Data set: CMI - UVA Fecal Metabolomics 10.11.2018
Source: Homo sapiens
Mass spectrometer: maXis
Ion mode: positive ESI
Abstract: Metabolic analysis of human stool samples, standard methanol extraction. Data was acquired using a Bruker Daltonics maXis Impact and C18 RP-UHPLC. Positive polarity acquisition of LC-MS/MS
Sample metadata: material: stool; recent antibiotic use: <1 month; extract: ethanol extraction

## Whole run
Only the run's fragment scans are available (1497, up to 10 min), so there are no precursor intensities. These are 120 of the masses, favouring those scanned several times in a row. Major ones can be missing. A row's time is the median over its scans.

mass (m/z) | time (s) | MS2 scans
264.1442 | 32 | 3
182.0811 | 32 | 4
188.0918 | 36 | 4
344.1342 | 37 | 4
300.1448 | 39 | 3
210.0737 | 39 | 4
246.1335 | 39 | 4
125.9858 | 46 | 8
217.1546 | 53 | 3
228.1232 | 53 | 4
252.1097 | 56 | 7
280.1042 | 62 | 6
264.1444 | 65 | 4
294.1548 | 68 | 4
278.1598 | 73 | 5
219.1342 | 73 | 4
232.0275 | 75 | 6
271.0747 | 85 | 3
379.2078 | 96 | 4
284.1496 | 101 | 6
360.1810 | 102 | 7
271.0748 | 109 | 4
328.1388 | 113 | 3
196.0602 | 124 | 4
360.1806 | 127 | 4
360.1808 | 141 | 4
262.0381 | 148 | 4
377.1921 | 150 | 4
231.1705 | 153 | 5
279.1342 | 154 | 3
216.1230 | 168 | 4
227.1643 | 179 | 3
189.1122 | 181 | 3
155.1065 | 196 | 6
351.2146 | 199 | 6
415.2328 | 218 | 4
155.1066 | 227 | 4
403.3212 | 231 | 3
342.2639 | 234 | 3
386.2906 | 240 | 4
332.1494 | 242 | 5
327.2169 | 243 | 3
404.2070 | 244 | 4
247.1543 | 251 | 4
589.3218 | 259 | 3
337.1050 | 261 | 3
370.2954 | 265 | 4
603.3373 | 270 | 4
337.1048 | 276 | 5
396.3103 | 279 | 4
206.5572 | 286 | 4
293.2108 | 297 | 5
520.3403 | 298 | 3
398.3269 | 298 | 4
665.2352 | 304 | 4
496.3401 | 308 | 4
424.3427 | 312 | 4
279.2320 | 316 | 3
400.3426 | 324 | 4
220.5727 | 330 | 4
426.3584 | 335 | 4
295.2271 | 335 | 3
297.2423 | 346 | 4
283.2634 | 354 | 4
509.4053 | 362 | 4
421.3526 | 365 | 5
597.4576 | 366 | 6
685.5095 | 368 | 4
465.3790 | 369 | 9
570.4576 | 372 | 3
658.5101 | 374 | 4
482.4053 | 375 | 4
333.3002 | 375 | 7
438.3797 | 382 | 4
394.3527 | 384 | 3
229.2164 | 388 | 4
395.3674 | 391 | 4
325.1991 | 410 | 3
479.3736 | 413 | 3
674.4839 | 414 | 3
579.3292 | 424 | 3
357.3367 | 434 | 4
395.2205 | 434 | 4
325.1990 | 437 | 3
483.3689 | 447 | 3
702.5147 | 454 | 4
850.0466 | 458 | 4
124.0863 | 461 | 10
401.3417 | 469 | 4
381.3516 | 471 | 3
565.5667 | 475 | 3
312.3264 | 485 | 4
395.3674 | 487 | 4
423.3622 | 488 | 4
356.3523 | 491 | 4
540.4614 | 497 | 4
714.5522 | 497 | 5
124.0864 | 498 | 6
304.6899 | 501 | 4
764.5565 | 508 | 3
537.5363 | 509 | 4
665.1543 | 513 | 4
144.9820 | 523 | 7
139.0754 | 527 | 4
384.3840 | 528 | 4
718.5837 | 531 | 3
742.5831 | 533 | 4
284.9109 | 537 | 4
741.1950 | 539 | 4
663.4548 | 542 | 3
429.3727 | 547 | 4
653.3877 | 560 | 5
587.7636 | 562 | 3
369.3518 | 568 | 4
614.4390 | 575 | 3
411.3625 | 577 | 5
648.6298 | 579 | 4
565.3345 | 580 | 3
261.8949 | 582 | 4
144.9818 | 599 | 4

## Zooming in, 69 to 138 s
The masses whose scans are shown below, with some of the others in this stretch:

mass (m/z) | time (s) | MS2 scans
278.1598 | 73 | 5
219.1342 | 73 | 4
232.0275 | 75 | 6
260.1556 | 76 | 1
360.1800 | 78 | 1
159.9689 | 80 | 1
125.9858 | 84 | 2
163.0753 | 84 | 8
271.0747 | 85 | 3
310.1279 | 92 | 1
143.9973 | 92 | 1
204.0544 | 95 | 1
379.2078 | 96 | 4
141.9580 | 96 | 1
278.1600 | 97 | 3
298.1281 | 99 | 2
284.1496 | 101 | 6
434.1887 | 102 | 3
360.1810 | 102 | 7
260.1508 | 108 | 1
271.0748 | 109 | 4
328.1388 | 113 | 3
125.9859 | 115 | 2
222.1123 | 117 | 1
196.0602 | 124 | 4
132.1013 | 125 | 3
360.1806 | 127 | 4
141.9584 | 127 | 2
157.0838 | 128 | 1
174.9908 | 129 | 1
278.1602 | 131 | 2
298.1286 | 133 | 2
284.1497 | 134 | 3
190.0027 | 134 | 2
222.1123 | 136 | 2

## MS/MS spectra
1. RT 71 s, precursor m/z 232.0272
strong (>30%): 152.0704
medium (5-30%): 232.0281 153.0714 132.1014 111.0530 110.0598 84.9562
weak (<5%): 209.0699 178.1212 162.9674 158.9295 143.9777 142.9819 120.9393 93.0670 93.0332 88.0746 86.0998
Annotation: Tentatively Paracetamol sulfate, CC(=O)Nc1ccc(OS(=O)(=O)O)cc1 (C8H9NO5S, [M+H]+). Likely class: Organic sulfuric acids and derivatives.
Possible structures for C8H9NO5S [M+H]+ (probability):
Paracetamol sulfate, CC(=O)Nc1ccc(OS(=O)(=O)O)cc1 (0.58)
other (0.42)
Peak formulas, by exact mass:
232.0281: precursor
152.0704: C8H10NO2+ loss of SO3
110.0598: C6H8NO+ loss of C2H2O4S
93.0332: C6H5O+ loss of C2H5NO4S

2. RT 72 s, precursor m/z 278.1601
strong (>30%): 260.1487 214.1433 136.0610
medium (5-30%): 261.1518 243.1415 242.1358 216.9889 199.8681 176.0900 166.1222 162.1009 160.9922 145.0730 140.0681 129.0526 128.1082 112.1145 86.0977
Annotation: Ion formula probably C12H24NO6+.
Peak formulas, by exact mass:
260.1487: C12H22NO5+ loss of H2O
214.1433: C11H20NO3+ loss of CH2O2 + H2O
166.1222: C10H16NO+
136.0610: C4H10NO4+ loss of C8H14O2

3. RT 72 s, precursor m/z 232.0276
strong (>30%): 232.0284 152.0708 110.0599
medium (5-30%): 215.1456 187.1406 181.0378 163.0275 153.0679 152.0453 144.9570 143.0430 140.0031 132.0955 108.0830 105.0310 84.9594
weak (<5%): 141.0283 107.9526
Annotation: Tentatively Paracetamol sulfate, CC(=O)Nc1ccc(OS(=O)(=O)O)cc1 (C8H9NO5S, [M+H]+). Likely class: Organic sulfuric acids and derivatives.
Possible structures for C8H9NO5S [M+H]+ (probability):
Paracetamol sulfate, CC(=O)Nc1ccc(OS(=O)(=O)O)cc1 (0.58)
other (0.42)
Peak formulas, by exact mass:
232.0284: precursor
152.0708: C8H10NO2+ loss of SO3
110.0599: C6H8NO+ loss of C2H2O4S

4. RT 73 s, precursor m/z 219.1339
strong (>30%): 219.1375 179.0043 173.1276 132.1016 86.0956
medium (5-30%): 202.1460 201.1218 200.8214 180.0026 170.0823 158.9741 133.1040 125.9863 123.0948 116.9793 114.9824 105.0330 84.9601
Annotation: [M+H]+ of C9H18N2O4; a weak lead is Serylleucine, CC(C)CC(NC(=O)C(N)CO)C(=O)O or something close to it. Likely class: Carboxylic acids and derivatives.
Peak formulas, by exact mass:
173.1276: C8H17N2O2+ loss of CH2O2
132.1016: C6H14NO2+ loss of C3H5NO2
105.0330: C7H5O+
86.0956: C5H12N+ loss of C4H7NO4

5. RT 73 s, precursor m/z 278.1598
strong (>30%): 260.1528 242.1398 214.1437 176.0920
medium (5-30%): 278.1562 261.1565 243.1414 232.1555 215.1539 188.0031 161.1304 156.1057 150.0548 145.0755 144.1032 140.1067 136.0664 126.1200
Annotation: Ion formula probably C12H24NO6+. This scan alone may not settle the call.

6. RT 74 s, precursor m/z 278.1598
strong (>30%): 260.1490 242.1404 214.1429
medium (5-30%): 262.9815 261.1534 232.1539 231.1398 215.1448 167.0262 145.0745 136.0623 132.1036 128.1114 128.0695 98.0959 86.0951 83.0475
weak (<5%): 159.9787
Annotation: Ion formula probably C12H24NO6+. This scan alone may not settle the call.
Possible structures for C12H23NO6 [M+H]+ (probability):
O=C(O)CCCCCN1CC(O)C(O)C(O)C1CO (0.10)
CC(C)CC(NC1(CO)OC(CO)CC1O)C(=O)O (in silico) (0.04)
O=COCCCCCN1CC(O)C(O)C(O)C1CO (0.03)
other (0.83)
Peak formulas, by exact mass:
260.1490: C12H22NO5+ loss of H2O
232.1539: C11H22NO4+ loss of CH2O2
214.1429: C11H20NO3+ loss of CH2O2 + H2O
128.0695: C6H10NO2+ loss of C6H14O4
98.0959: C6H12N+ loss of C6H12O6

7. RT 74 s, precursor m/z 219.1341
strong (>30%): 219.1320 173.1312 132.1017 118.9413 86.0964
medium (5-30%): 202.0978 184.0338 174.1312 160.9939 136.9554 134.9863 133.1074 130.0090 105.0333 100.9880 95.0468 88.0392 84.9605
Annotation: By mass alone: 132.1017 C6H14NO2+, 88.0392 C3H6NO2+, 86.0964 C5H12N+. Commonly read as 86.0964 (leucine or isoleucine immonium), though other structures fit. No confident formula. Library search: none.

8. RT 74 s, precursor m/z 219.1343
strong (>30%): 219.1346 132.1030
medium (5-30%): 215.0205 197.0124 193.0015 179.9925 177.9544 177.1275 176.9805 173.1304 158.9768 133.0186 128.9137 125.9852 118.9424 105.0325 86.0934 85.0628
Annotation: C9H19N2O4+; most likely C9H18N2O4 as [M+H]+. No structure assigned.

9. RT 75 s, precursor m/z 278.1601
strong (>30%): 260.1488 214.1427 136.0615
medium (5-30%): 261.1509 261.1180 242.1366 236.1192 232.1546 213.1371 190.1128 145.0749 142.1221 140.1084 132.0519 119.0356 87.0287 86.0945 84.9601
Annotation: Ion formula probably C12H24NO6+.
Possible structures for C12H23NO6 [M+H]+ (probability):
O=C(O)CCCCCN1CC(O)C(O)C(O)C1CO (0.13)
CC(C)CC(NC1(CO)OC(CO)CC1O)C(=O)O (in silico) (0.05)
O=COCCCCCN1CC(O)C(O)C(O)C1CO (0.03)
other (0.79)
Peak formulas, by exact mass:
260.1488: C12H22NO5+ loss of H2O
232.1546: C11H22NO4+ loss of CH2O2
214.1427: C11H20NO3+ loss of CH2O2 + H2O
142.1221: C8H16NO+ loss of C4H8O5
119.0356: C7H5NO+•

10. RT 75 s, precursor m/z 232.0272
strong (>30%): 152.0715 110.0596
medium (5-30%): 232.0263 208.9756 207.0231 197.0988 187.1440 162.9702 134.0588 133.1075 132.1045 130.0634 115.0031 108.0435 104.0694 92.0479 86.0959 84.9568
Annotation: Ion formula C8H10NO5S+; adduct and structure open.

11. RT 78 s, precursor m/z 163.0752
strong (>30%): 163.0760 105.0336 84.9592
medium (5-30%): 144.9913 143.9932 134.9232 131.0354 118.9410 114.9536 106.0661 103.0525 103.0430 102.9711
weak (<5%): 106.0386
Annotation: Ion formula C10H11O2+; adduct and structure open. Possibly formed in the source.
Peak formulas, by exact mass:
163.0760: precursor
105.0336: C7H5O+ loss of C3H6O

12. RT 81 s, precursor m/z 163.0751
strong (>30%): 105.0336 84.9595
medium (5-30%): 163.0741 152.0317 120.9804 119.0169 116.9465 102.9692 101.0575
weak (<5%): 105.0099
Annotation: Ion formula C10H11O2+; adduct and structure open. Possibly formed in the source.
Peak formulas, by exact mass:
163.0741: precursor
105.0336: C7H5O+ loss of C3H6O

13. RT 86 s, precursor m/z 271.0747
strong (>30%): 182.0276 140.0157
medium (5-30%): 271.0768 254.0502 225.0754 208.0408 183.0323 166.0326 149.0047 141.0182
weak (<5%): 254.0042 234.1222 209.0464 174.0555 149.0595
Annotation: [M+H]+ of C11H14N2O4S, probably 3-(Cystein-S-yl)paracetamol, CC(=O)Nc1ccc(O)c(SCC(N)C(=O)O)c1. Likely class: Carboxylic acids and derivatives.
Possible structures for C11H14N2O4S [M+H]+ (probability):
3-(Cystein-S-yl)paracetamol, CC(=O)Nc1ccc(O)c(SCC(N)C(=O)O)c1 (0.74)
other (0.26)
Peak formulas, by exact mass:
271.0768: precursor
182.0276: C8H8NO2S+ (piece *Sc1cc(NC(C)=O)ccc1O)
166.0326: C8H8NOS+ loss of C3H7NO3
149.0047: C8H5OS+ loss of C3H10N2O3
140.0157: C6H6NOS+ loss of C5H9NO3

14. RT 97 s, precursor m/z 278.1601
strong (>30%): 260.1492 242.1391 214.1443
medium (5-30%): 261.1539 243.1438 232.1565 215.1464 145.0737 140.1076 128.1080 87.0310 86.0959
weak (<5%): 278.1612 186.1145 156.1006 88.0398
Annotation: C12H24NO6+; most likely C12H23NO6 as [M+H]+. No structure assigned.
Peak formulas, by exact mass:
278.1612: precursor
260.1492: C12H22NO5+ loss of H2O
242.1391: C12H20NO4+ loss of 2 H2O
214.1443: C11H20NO3+ loss of CH2O2 + H2O
140.1076: C8H14NO+ loss of C4H10O5
86.0959: C5H12N+ loss of C7H12O6

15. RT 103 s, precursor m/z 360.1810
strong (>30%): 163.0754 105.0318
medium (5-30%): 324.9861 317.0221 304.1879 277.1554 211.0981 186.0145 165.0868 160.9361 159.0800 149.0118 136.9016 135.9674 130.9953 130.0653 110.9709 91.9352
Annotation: Ion formula C20H26NO5+; adduct and structure open.
Peak formulas, by exact mass:
163.0754: C10H11O2+ loss of C10H15NO3
159.0800: C11H11O+
130.0653: C9H8N+

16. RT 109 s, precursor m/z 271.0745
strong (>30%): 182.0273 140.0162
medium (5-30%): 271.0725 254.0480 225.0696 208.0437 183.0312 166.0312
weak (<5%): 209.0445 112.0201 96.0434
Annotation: [M+H]+ of C11H14N2O4S, probably 3-(Cystein-S-yl)paracetamol, CC(=O)Nc1ccc(O)c(SCC(N)C(=O)O)c1. Likely class: Carboxylic acids and derivatives.
Possible structures for C11H14N2O4S [M+H]+ (probability):
3-(Cystein-S-yl)paracetamol, CC(=O)Nc1ccc(O)c(SCC(N)C(=O)O)c1 (0.74)
CC(=O)Nc1ccc(O)cc1SCC(N)C(=O)O (0.04)
other (0.22)
Peak formulas, by exact mass:
271.0725: precursor
254.0480: C11H12NO4S+ loss of NH3
225.0696: C10H13N2O2S+ loss of CH2O2
182.0273: C8H8NO2S+ (piece *Sc1cc(NC(C)=O)ccc1O)
166.0312: C8H8NOS+ loss of C3H7NO3
140.0162: C6H6NOS+ loss of C5H9NO3

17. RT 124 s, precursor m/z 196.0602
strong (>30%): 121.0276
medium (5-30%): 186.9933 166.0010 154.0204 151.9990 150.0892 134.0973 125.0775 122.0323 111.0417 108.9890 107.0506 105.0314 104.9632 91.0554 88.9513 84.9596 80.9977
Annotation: Ion formula C9H10NO4+; adduct and structure open.
Peak formulas, by exact mass:
121.0276: C7H5O2+ loss of C2H5NO2
80.9977: C4HO2+ loss of C5H9NO2

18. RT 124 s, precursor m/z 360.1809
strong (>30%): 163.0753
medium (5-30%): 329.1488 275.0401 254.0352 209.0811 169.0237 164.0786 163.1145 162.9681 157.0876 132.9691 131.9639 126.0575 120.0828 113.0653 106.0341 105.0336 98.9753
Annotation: Ion formula C20H26NO5+; adduct and structure open.
Peak formulas, by exact mass:
209.0811: C11H13O4+ loss of C9H13NO
163.0753: C10H11O2+ loss of C10H15NO3
105.0336: C7H5O+

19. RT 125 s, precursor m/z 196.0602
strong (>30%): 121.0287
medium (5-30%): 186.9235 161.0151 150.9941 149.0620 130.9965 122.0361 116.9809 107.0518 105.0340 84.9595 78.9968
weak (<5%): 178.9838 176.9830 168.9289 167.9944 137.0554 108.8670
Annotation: Ion formula C9H10NO4+; adduct and structure open.
Peak formulas, by exact mass:
122.0361: C7H6O2+•
121.0287: C7H5O2+ loss of C2H5NO2
105.0340: C7H5O+ loss of C2H5NO3

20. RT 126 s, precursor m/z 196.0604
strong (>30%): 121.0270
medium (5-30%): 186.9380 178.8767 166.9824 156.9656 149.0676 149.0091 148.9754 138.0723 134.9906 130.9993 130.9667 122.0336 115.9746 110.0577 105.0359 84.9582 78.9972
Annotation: Ion formula C9H10NO4+; adduct and structure open.

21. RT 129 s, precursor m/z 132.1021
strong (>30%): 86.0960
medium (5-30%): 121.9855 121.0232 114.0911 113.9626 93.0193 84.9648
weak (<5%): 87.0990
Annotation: C6H14NO2+; most likely C6H13NO2 as [M+H]+. No structure assigned. Likely class: Carboxylic acids and derivatives.
Possible structures for C6H13NO2 [M+H]+ (probability):
Isoleucine, CCC(C)C(N)C(=O)O (0.35)
other (0.65)
Peak formulas, by exact mass:
114.0911: C6H12NO+ loss of H2O
86.0960: C5H12N+ loss of CH2O2

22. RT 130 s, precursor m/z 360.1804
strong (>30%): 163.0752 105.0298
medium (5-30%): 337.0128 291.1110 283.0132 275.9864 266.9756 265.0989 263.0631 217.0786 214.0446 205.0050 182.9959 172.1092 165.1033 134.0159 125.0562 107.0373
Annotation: Ion formula C20H26NO5+; adduct and structure open.
Peak formulas, by exact mass:
163.0752: C10H11O2+ loss of C10H15NO3

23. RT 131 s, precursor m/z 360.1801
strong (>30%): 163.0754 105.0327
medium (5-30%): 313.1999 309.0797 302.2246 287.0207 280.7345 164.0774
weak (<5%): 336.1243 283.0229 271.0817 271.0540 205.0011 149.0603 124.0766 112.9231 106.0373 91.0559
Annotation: Ion formula C20H26NO5+; adduct and structure open.
Peak formulas, by exact mass:
163.0754: C10H11O2+ loss of C10H15NO3
149.0603: C9H9O2+
105.0327: C7H5O+

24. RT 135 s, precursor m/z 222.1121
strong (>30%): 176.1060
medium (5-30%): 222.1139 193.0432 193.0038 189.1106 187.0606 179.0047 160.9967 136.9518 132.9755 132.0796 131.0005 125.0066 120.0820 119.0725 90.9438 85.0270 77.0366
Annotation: C12H16NO3+; most likely C12H15NO3 as [M+H]+. No structure assigned.
Peak formulas, by exact mass:
222.1139: precursor
176.1060: C11H14NO+ loss of CH2O2
119.0725: C8H9N+•

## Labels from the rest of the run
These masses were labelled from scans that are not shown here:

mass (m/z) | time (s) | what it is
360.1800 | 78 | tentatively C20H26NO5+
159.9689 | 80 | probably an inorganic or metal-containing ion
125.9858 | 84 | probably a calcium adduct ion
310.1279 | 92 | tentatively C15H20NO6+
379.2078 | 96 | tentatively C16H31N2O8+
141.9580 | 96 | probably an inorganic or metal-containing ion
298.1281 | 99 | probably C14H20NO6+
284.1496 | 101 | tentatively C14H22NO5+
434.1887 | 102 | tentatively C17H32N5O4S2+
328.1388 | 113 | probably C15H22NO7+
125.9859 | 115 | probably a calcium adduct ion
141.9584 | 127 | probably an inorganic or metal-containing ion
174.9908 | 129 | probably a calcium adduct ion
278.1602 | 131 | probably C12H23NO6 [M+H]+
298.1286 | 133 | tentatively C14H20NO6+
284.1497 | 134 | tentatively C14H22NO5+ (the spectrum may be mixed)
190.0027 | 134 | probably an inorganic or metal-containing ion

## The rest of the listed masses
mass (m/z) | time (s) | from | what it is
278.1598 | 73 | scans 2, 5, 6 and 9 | tentatively C12H24NO6+
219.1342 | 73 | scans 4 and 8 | tentatively Serylleucine or an isomer, C9H18N2O4 [M+H]+
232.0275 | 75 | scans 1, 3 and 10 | tentatively Paracetamol sulfate, C8H9NO5S [M+H]+
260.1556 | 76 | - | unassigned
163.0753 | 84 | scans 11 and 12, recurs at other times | C10H11O2+ (perhaps background, or a peak's tail)
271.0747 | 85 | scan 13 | likely 3-(Cystein-S-yl)paracetamol, C11H14N2O4S [M+H]+
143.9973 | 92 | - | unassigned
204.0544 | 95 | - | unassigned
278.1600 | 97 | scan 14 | probably C12H23NO6 [M+H]+
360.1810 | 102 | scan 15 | C20H26NO5+
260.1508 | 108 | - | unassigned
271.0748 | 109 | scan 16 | likely 3-(Cystein-S-yl)paracetamol, C11H14N2O4S [M+H]+
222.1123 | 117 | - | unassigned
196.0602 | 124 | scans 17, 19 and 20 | C9H10NO4+
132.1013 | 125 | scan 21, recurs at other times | probably C6H13NO2 [M+H]+ (perhaps background, or a peak's tail)
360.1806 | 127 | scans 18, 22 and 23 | C20H26NO5+
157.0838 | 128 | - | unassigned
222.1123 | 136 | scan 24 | probably C12H15NO3 [M+H]+